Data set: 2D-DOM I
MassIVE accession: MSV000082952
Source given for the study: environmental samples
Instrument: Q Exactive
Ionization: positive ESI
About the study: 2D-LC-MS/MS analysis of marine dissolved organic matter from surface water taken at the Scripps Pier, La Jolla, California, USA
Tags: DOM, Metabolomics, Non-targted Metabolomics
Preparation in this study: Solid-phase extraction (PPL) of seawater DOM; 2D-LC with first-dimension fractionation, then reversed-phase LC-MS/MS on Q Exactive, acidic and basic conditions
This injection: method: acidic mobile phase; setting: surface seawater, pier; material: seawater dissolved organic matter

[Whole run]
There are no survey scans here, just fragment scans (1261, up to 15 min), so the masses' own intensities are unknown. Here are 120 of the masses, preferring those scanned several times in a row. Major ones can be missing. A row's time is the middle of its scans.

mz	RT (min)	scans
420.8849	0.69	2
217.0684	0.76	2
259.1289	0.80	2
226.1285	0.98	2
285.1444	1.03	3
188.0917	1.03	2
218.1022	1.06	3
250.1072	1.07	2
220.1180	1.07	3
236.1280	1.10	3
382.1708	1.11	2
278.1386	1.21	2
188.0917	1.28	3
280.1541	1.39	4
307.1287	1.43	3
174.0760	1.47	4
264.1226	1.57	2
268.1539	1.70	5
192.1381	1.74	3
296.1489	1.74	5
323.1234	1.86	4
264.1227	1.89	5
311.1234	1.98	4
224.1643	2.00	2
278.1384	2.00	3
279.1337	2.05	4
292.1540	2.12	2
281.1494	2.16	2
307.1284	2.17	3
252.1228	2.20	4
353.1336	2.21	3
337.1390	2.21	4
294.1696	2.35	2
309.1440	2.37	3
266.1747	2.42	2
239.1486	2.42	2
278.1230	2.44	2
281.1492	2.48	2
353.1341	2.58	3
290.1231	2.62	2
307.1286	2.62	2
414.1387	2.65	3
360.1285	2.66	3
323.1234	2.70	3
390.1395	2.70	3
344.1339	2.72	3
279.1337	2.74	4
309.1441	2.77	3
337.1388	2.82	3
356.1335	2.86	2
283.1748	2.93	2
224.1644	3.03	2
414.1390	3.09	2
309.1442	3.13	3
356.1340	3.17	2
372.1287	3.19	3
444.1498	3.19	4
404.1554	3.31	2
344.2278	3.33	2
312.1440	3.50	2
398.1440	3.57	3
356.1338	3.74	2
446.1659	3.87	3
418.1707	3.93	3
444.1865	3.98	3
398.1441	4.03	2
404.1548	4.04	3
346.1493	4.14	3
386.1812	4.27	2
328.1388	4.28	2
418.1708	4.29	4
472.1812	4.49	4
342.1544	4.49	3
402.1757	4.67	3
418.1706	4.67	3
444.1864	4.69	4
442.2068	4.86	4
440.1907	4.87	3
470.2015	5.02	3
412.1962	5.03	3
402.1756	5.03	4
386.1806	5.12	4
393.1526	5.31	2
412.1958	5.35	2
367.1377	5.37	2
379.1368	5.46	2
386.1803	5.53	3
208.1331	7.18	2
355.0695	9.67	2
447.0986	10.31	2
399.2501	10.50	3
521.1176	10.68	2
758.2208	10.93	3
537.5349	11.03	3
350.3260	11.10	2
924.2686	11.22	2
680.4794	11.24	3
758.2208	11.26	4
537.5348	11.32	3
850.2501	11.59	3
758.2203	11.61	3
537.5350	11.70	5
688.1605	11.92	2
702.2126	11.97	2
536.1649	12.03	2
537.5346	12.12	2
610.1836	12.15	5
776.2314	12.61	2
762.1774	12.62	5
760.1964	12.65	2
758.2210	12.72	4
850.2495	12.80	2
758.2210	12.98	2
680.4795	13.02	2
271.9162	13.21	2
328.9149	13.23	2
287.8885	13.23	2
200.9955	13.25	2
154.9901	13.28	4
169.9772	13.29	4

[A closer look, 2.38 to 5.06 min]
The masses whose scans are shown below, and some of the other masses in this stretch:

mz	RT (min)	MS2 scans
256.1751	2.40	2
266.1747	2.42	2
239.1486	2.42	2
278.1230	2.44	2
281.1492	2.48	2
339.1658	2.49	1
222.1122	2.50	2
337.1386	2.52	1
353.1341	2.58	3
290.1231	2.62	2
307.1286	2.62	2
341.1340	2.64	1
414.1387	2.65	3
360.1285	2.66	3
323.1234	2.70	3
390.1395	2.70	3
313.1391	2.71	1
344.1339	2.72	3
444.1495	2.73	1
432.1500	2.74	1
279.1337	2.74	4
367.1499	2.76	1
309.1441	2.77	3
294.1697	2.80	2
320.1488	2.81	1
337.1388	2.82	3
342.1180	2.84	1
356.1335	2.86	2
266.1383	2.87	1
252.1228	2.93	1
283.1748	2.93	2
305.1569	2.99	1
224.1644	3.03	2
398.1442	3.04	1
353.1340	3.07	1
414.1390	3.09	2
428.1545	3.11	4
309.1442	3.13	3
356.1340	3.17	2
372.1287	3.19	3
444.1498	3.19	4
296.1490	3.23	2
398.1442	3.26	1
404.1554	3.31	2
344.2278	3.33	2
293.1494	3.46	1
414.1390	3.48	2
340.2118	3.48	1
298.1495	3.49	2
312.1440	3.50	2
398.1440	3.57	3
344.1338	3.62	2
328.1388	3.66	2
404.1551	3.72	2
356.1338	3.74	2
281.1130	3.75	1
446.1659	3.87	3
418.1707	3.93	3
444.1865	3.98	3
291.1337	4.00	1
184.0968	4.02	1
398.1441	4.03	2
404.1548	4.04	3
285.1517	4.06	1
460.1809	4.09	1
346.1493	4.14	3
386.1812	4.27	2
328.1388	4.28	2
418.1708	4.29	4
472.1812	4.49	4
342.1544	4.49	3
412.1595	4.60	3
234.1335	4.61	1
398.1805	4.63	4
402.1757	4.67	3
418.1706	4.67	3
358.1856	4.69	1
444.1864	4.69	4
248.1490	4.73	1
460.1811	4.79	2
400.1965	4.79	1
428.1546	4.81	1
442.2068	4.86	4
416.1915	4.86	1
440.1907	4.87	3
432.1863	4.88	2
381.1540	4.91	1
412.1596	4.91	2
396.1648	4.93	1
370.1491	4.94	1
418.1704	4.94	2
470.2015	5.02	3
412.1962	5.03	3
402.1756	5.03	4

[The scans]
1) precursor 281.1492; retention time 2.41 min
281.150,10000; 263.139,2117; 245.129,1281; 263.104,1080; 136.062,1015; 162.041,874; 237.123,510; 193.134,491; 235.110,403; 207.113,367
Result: Best ion formula, uncertain: C14H21N2O4+.
Fragment ions:
  193.134 C11H17N2O+
  207.113 C11H15N2O2+
  237.123 C12H17N2O3+
  245.129 C14H17N2O2+
  263.139 C14H19N2O3+
  281.150 C14H21N2O4+ precursor

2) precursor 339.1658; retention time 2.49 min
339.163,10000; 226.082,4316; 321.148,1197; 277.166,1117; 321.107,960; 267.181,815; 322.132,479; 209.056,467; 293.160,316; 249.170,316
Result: Formula candidates: C15H23N4O5+ 0.41.

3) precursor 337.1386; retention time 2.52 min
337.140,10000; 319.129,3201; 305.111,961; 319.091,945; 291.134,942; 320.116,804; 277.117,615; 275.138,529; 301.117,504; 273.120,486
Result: Ion C16H21N2O6+, likely [M+H]+ of C16H20N2O6; structure open.
Fragment ions:
  275.138 C15H19N2O3+
  291.134 C15H19N2O4+
  319.129 C16H19N2O5+
  337.140 C16H21N2O6+ precursor

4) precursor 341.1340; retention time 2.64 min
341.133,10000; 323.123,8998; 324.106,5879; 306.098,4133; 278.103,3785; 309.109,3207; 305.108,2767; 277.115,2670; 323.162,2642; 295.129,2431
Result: Ion formula C15H21N2O7+; adduct and structure open.
Fragment ions:
  278.103 C14H16NO5+
  295.129 C14H19N2O5+
  306.098 C15H16NO6+
  309.109 C14H17N2O6+
  341.133 C15H21N2O7+ precursor

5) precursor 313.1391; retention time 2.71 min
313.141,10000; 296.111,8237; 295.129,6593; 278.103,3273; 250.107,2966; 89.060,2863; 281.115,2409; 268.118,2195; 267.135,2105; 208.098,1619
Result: Ion formula C14H21N2O6+; adduct and structure open.
Fragment ions:
  89.060 C4H9O2+
  208.098 C11H14NO3+
  250.107 C13H16NO4+
  267.135 C13H19N2O4+
  268.118 C13H18NO5+
  278.103 C14H16NO5+
  281.115 C13H17N2O5+
  295.129 C14H19N2O5+
  313.141 C14H21N2O6+ precursor

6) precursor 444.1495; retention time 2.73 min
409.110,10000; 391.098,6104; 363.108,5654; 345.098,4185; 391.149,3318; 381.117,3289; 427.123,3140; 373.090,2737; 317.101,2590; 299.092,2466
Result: Ion formula C19H26NO11+; adduct and structure open.
Fragment ions:
  299.092 C17H15O5+
  345.098 C18H17O7+
  363.108 C18H19O8+
  381.117 C18H21O9+
  391.149 C16H25NO10+•
  427.123 C19H23O11+

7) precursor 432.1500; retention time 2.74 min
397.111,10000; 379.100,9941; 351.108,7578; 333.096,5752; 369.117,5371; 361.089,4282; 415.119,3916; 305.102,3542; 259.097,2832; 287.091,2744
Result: Ion C18H26NO11+, likely [M+NH4]+ of C18H22O11; structure open.
Fragment ions:
  259.097 C15H15O4+
  287.091 C16H15O5+
  305.102 C16H17O6+
  333.096 C17H17O7+
  351.108 C17H19O8+

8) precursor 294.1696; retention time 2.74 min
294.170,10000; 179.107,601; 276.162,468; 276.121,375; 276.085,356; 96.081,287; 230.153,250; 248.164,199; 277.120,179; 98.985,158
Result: Ion formula C16H24NO4+; adduct and structure open.

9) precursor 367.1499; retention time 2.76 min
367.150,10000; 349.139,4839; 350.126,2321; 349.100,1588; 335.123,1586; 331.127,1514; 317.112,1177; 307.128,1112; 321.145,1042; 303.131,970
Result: Best ion formula, uncertain: C17H23N2O7+. Another ion of the same compound would help confirm this.
Fragment ions:
  303.131 C13H21NO7+•
  307.128 C15H19N2O5+
  321.145 C16H21N2O5+
  335.123 C16H19N2O6+
  349.139 C17H21N2O6+
  367.150 C17H23N2O7+ precursor

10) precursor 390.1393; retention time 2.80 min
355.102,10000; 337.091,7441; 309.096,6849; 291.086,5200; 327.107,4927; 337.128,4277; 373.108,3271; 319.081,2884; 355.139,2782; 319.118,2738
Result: Formula candidates: C16H24NO10+ 0.72. Top candidate: [M+NH4]+ of C16H20O10. If C16H24NO10+: fragments: 355.102 C16H19O9+, 337.091 C16H17O8+, 327.107 C15H19O8+, 319.081 C16H15O7+, 309.096 C15H17O7+, 291.086 C15H15O6+.

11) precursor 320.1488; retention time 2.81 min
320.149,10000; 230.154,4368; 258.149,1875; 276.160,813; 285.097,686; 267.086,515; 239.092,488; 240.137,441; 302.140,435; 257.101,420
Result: Ion C17H22NO5+, likely [M+H]+ of C17H21NO5; structure open.
Fragment ions:
  230.154 C15H20NO+
  239.092 C12H15O5+
  258.149 C16H20NO2+
  276.160 C16H22NO3+
  302.140 C17H20NO4+
  320.149 C17H22NO5+ precursor

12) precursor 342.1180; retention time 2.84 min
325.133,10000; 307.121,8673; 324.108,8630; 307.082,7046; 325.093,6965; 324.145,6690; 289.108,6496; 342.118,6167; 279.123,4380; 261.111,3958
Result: Ion C15H20NO8+, likely [M+H]+ of C15H19NO8; structure open.
Fragment ions:
  307.082 C15H15O7+
  324.108 C15H18NO7+
  325.093 C15H17O8+
  342.118 C15H20NO8+ precursor

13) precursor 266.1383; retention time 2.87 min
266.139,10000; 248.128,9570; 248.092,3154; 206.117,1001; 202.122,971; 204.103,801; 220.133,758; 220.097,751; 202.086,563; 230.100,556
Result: Likely calcium adduct ion: CaC11H25NO2Na+.

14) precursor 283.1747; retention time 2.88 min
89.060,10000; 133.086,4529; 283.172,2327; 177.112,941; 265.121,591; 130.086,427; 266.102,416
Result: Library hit: Hexaethylene glycol; C12H26O7; [M+H]+; O(CCOCCOCCO)CCOCCOCCO.
Fragment ions:
  89.060 C4H9O2+
  133.086 C6H13O3+
  177.112 C8H17O4+
  283.172 C12H27O7+ precursor

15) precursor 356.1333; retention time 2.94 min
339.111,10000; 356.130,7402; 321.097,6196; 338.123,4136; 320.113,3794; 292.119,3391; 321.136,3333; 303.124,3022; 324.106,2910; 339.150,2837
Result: Losses from the precursor: H2O to 338.123, H2O + NH3 to 321.097, 2 H2O to 320.113, CH2O2 + H2O to 292.119.

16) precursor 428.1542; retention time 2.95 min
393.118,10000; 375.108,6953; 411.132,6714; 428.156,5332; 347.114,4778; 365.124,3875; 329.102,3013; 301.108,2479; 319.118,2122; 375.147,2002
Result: Ion C19H26NO10+, likely [M+NH4]+ of C19H22O10; structure open.
Fragment ions:
  301.108 C17H17O5+
  319.118 C17H19O6+
  329.102 C18H17O6+
  347.114 C18H19O7+
  365.124 C18H21O8+
  375.108 C19H19O8+
  393.118 C19H21O9+
  428.156 C19H26NO10+ precursor

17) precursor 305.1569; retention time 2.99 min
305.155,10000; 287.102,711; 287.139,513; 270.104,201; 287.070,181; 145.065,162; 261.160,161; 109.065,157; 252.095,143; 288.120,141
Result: Elutes with scan 14, and the two masses fit one molecule, C12H26O7, as [M+H]+ there and [M+Na]+ here. Going by this scan only: By mass alone: 109.065 C7H9O+.

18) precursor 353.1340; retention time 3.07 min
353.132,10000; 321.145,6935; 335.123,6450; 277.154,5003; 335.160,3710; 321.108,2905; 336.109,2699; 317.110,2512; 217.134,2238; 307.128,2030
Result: Best ion formula, uncertain: C16H21N2O7+.
Fragment ions:
  217.134 C13H17N2O+
  321.108 C15H17N2O6+
  335.123 C16H19N2O6+
  336.109 C16H18NO7+
  353.132 C16H21N2O7+ precursor

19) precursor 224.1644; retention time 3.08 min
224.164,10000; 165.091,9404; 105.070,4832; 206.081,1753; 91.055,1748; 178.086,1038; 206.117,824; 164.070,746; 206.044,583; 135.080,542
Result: Best ion formula, uncertain: C13H22NO2+. A better scan would help confirm this.
Fragment ions:
  91.055 C7H7+
  105.070 C8H9+
  135.080 C9H11O+
  165.091 C10H13O2+
  224.164 C13H22NO2+ precursor

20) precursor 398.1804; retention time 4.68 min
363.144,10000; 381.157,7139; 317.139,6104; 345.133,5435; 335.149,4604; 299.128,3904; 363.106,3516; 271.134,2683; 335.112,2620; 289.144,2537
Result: Ion C19H28NO8+, likely [M+NH4]+ of C19H24O8; structure open.
Fragment ions:
  271.134 C17H19O3+
  289.144 C17H21O4+
  299.128 C18H19O4+
  317.139 C18H21O5+
  335.112 C17H19O7+
  335.149 C18H23O6+
  345.133 C19H21O6+
  363.144 C19H23O7+

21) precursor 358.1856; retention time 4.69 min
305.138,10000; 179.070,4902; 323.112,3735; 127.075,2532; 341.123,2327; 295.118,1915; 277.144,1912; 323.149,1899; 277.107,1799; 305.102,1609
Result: Ion C17H28NO7+, likely [M+NH4]+ of C17H24O7; structure open.
Fragment ions:
  127.075 C7H11O2+
  179.070 C10H11O3+
  277.107 C15H17O5+
  277.144 C16H21O4+
  295.118 C15H19O6+
  305.138 C17H21O5+
  323.149 C17H23O6+

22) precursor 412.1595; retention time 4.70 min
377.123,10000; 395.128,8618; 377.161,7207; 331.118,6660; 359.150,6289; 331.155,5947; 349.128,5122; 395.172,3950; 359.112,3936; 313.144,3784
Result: Ion C19H26NO9+, likely [M+NH4]+ of C19H22O9; structure open.
Fragment ions:
  331.118 C18H19O6+
  349.128 C18H21O7+
  359.112 C19H19O7+
  377.123 C19H21O8+

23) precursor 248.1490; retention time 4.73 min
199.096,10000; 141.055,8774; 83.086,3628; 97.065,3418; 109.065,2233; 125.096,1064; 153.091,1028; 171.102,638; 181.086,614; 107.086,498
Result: Ion C11H22NO5+, likely [M+NH4]+ of C11H18O5; structure open.
Fragment ions:
  83.086 C6H11+
  97.065 C6H9O+
  107.086 C8H11+
  109.065 C7H9O+
  125.096 C8H13O+
  153.091 C9H13O2+
  171.102 C9H15O3+
  181.086 C10H13O3+
  199.096 C10H15O4+

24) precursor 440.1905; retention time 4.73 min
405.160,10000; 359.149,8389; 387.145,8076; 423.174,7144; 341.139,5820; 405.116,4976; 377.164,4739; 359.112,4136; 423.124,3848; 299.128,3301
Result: Ion C21H30NO9+, likely [M+NH4]+ of C21H26O9; structure open.
Fragment ions:
  299.128 C18H19O4+
  341.139 C20H21O5+
  359.112 C19H19O7+
  359.149 C20H23O6+
  387.145 C21H23O7+

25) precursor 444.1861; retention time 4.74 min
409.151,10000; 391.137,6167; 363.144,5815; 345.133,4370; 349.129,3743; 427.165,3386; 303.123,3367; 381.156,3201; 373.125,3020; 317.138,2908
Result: Ion C20H30NO10+, likely [M+NH4]+ of C20H26O10; structure open.
Fragment ions:
  303.123 C17H19O5+
  317.138 C18H21O5+
  345.133 C19H21O6+
  349.129 C18H21O7+
  363.144 C19H23O7+
  381.156 C19H25O8+
  409.151 C20H25O9+

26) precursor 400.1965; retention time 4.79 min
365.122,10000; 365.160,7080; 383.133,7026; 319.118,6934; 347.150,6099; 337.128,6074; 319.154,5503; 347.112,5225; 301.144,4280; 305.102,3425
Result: Ion C19H30NO8+, likely [M+NH4]+ of C19H26O8; structure open.
Fragment ions:
  301.144 C18H21O4+
  305.102 C16H17O6+
  319.118 C17H19O6+
  319.154 C18H23O5+
  337.128 C17H21O7+
  347.150 C19H23O6+
  365.160 C19H25O7+

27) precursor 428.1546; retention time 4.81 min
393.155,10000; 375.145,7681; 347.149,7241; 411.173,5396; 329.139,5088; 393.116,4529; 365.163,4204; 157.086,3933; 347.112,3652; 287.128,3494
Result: Ion C19H26NO10+, likely [M+NH4]+ of C19H22O10; structure open.

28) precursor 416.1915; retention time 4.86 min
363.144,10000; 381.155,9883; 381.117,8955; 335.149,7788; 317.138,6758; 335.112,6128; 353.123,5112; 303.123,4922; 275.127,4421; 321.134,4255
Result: Ion C19H30NO9+, likely [M+NH4]+ of C19H26O9; structure open.
Fragment ions:
  303.123 C17H19O5+
  317.138 C18H21O5+
  321.134 C17H21O6+
  335.112 C17H19O7+
  335.149 C18H23O6+
  353.123 C17H21O8+
  363.144 C19H23O7+
  381.155 C19H25O8+

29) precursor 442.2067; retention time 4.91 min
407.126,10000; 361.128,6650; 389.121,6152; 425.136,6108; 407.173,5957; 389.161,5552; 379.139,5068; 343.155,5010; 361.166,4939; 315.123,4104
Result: Ion C21H32NO9+, likely [M+NH4]+ of C21H28O9; structure open.
Fragment ions:
  315.123 C18H19O5+
  343.155 C20H23O5+
  361.128 C19H21O7+
  361.166 C20H25O6+
  379.139 C19H23O8+
  389.161 C21H25O7+

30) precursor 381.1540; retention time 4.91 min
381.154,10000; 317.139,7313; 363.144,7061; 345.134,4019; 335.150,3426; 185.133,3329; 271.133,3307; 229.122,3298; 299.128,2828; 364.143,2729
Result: Appears at about the same time as scan 28, and together they fit one molecule, C19H26O9, as [M+NH4]+ there and [M+H-H2O]+ here. That would make the ion C19H25O8+.
Fragment ions:
  185.133 C14H17+
  229.122 C15H17O2+
  271.133 C17H19O3+
  299.128 C18H19O4+
  317.139 C18H21O5+
  335.150 C18H23O6+
  345.134 C19H21O6+
  363.144 C19H23O7+
  381.154 C19H25O8+ precursor

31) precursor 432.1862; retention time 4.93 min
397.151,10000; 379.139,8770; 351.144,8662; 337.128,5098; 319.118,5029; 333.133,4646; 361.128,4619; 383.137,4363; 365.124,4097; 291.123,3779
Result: Ion C19H30NO10+, likely [M+NH4]+ of C19H26O10; structure open.
Fragment ions:
  291.123 C16H19O5+
  319.118 C17H19O6+
  333.133 C18H21O6+
  337.128 C17H21O7+
  351.144 C18H23O7+
  361.128 C19H21O7+
  365.124 C18H21O8+
  379.139 C19H23O8+
  397.151 C19H25O9+

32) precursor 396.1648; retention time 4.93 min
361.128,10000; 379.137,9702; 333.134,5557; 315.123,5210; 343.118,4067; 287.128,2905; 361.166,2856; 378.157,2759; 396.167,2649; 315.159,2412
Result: Ion formula C19H26NO8+; adduct and structure open.
Fragment ions:
  287.128 C17H19O4+
  315.123 C18H19O5+
  333.134 C18H21O6+
  343.118 C19H19O6+
  361.128 C19H21O7+
  378.157 C19H24NO7+
  396.167 C19H26NO8+ precursor

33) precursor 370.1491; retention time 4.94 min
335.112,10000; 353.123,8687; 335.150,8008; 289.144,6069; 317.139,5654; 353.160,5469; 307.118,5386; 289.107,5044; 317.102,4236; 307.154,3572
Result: Ion C17H24NO8+, likely [M+NH4]+ of C17H20O8; structure open.
Fragment ions:
  289.107 C16H17O5+
  307.118 C16H19O6+
  317.102 C17H17O6+
  335.112 C17H19O7+
  353.123 C17H21O8+

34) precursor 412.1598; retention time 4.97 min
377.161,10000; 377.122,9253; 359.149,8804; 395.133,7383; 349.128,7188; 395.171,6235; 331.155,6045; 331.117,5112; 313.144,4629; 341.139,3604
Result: Ion C19H26NO9+, likely [M+NH4]+ of C19H22O9; structure open.
Fragment ions:
  331.117 C18H19O6+
  349.128 C18H21O7+
  377.122 C19H21O8+
  395.133 C19H23O9+

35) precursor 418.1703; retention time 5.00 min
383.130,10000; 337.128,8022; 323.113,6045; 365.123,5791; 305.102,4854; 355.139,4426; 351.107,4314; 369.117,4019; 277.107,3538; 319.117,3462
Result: Ion C18H28NO10+, likely [M+NH4]+ of C18H24O10; structure open.
Fragment ions:
  277.107 C15H17O5+
  305.102 C16H17O6+
  319.117 C17H19O6+
  323.113 C16H19O7+
  337.128 C17H21O7+
  351.107 C17H19O8+
  355.139 C17H23O8+
  365.123 C18H21O8+
  369.117 C17H21O9+

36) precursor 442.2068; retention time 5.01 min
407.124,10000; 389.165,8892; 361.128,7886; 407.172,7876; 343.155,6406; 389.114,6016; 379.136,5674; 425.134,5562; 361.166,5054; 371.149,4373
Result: Ion formula C21H32NO9+; adduct and structure open.
Fragment ions:
  343.155 C20H23O5+
  361.128 C19H21O7+
  361.166 C20H25O6+
  371.149 C21H23O6+
  407.172 C21H27O8+

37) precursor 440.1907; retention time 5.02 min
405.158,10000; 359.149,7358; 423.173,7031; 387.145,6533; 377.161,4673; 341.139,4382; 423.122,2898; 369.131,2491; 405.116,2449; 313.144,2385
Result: Ion C21H30NO9+, likely [M+NH4]+ of C21H26O9; structure open.
Fragment ions:
  313.144 C19H21O4+
  341.139 C20H21O5+
  359.149 C20H23O6+
  377.161 C20H25O7+
  387.145 C21H23O7+

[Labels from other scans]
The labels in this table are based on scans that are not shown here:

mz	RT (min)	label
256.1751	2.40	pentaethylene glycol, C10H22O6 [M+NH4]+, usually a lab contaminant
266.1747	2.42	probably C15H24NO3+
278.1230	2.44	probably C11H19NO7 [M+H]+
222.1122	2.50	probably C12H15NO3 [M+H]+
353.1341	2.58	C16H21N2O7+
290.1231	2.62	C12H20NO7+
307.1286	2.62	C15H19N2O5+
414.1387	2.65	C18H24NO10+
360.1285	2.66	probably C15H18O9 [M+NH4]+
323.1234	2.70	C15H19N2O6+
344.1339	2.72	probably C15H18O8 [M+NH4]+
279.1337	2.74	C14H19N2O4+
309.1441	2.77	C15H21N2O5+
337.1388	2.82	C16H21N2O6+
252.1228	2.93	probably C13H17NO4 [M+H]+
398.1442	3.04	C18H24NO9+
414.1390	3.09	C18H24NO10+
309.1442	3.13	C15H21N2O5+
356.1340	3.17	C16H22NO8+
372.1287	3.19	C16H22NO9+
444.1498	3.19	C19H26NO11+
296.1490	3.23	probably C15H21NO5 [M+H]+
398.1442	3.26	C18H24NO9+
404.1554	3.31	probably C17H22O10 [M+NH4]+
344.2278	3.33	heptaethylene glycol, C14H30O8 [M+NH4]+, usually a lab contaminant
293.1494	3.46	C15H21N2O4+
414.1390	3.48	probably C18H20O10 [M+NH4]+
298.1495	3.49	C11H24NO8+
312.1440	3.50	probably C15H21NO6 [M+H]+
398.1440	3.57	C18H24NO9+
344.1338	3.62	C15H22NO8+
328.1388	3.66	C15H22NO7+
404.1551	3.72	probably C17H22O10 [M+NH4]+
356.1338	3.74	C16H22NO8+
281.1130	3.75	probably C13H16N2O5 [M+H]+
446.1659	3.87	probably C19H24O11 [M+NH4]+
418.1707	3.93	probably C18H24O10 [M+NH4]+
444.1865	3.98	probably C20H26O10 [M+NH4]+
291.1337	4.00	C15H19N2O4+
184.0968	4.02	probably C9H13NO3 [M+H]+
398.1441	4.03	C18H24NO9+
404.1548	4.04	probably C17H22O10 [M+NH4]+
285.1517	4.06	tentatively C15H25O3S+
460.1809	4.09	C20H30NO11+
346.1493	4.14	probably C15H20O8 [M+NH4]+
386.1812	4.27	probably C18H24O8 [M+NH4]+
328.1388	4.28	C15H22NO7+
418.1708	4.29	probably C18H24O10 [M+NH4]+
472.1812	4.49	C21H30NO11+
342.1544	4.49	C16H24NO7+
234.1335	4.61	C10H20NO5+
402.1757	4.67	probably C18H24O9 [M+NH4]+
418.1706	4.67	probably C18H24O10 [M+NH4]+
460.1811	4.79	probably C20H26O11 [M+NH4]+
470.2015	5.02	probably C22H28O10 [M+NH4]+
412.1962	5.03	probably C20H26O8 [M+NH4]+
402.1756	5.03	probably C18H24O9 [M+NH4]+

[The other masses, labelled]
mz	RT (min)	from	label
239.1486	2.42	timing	probably [M+H]+ of the molecule that gives 256.1751 (pentaethylene glycol), usually a lab contaminant
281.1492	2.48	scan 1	tentatively C14H21N2O4+
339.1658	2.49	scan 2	unknown
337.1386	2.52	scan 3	probably C16H20N2O6 [M+H]+
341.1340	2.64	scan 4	C15H21N2O7+
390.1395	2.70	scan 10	unknown
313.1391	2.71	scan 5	C14H21N2O6+
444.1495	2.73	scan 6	C19H26NO11+
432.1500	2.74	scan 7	probably C18H22O11 [M+NH4]+
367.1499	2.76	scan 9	tentatively C17H23N2O7+
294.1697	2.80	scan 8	probably C16H24NO4+
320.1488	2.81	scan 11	probably C17H21NO5 [M+H]+
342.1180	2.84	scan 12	probably C15H19NO8 [M+H]+
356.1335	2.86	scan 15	unknown
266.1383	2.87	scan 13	probably a calcium adduct ion
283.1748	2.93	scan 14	putatively Hexaethylene glycol, C12H26O7 [M+H]+, usually a lab contaminant
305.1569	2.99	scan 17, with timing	probably [M+Na]+ of the molecule that gives 283.1748 (putatively Hexaethylene glycol), usually a lab contaminant
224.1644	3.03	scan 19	tentatively C13H22NO2+
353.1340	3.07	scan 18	tentatively C16H21N2O7+
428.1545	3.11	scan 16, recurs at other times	probably C19H22O10 [M+NH4]+ (perhaps background, or a peak's tail)
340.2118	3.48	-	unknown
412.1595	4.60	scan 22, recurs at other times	probably C19H22O9 [M+NH4]+ (perhaps background, or a peak's tail)
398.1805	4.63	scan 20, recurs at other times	probably C19H24O8 [M+NH4]+ (perhaps background, or a peak's tail)
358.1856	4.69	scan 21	probably C17H24O7 [M+NH4]+
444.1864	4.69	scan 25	probably C20H26O10 [M+NH4]+
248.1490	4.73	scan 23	probably C11H18O5 [M+NH4]+
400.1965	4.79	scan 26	probably C19H26O8 [M+NH4]+
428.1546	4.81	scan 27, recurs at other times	probably C19H22O10 [M+NH4]+ (perhaps background, or a peak's tail)
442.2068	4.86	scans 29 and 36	probably C21H28O9 [M+NH4]+
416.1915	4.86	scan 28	probably C19H26O9 [M+NH4]+
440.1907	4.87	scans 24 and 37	probably C21H26O9 [M+NH4]+
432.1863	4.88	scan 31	probably C19H26O10 [M+NH4]+
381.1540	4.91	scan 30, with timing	probably [M+H-H2O]+ of the molecule that gives 416.1915 (C19H26O9)
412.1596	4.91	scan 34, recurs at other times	probably C19H22O9 [M+NH4]+ (perhaps background, or a peak's tail)
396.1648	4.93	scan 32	C19H26NO8+
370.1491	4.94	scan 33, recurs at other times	probably C17H20O8 [M+NH4]+ (perhaps background, or a peak's tail)
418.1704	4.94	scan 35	probably C18H24O10 [M+NH4]+

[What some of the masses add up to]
- At 2.40 min, 2 masses probably come from one molecule, pentaethylene glycol (C10H22O6), usually a lab contaminant: 256.1751 [M+NH4]+ and 239.1486 [M+H]+.
- At 2.93 min, 2 masses probably come from one molecule, putatively Hexaethylene glycol (C12H26O7), usually a lab contaminant: 283.1748 [M+H]+ and 305.1569 [M+Na]+.
- At 4.86 min, 2 masses probably come from one molecule, C19H26O9: 416.1915 [M+NH4]+ and 381.1540 [M+H-H2O]+.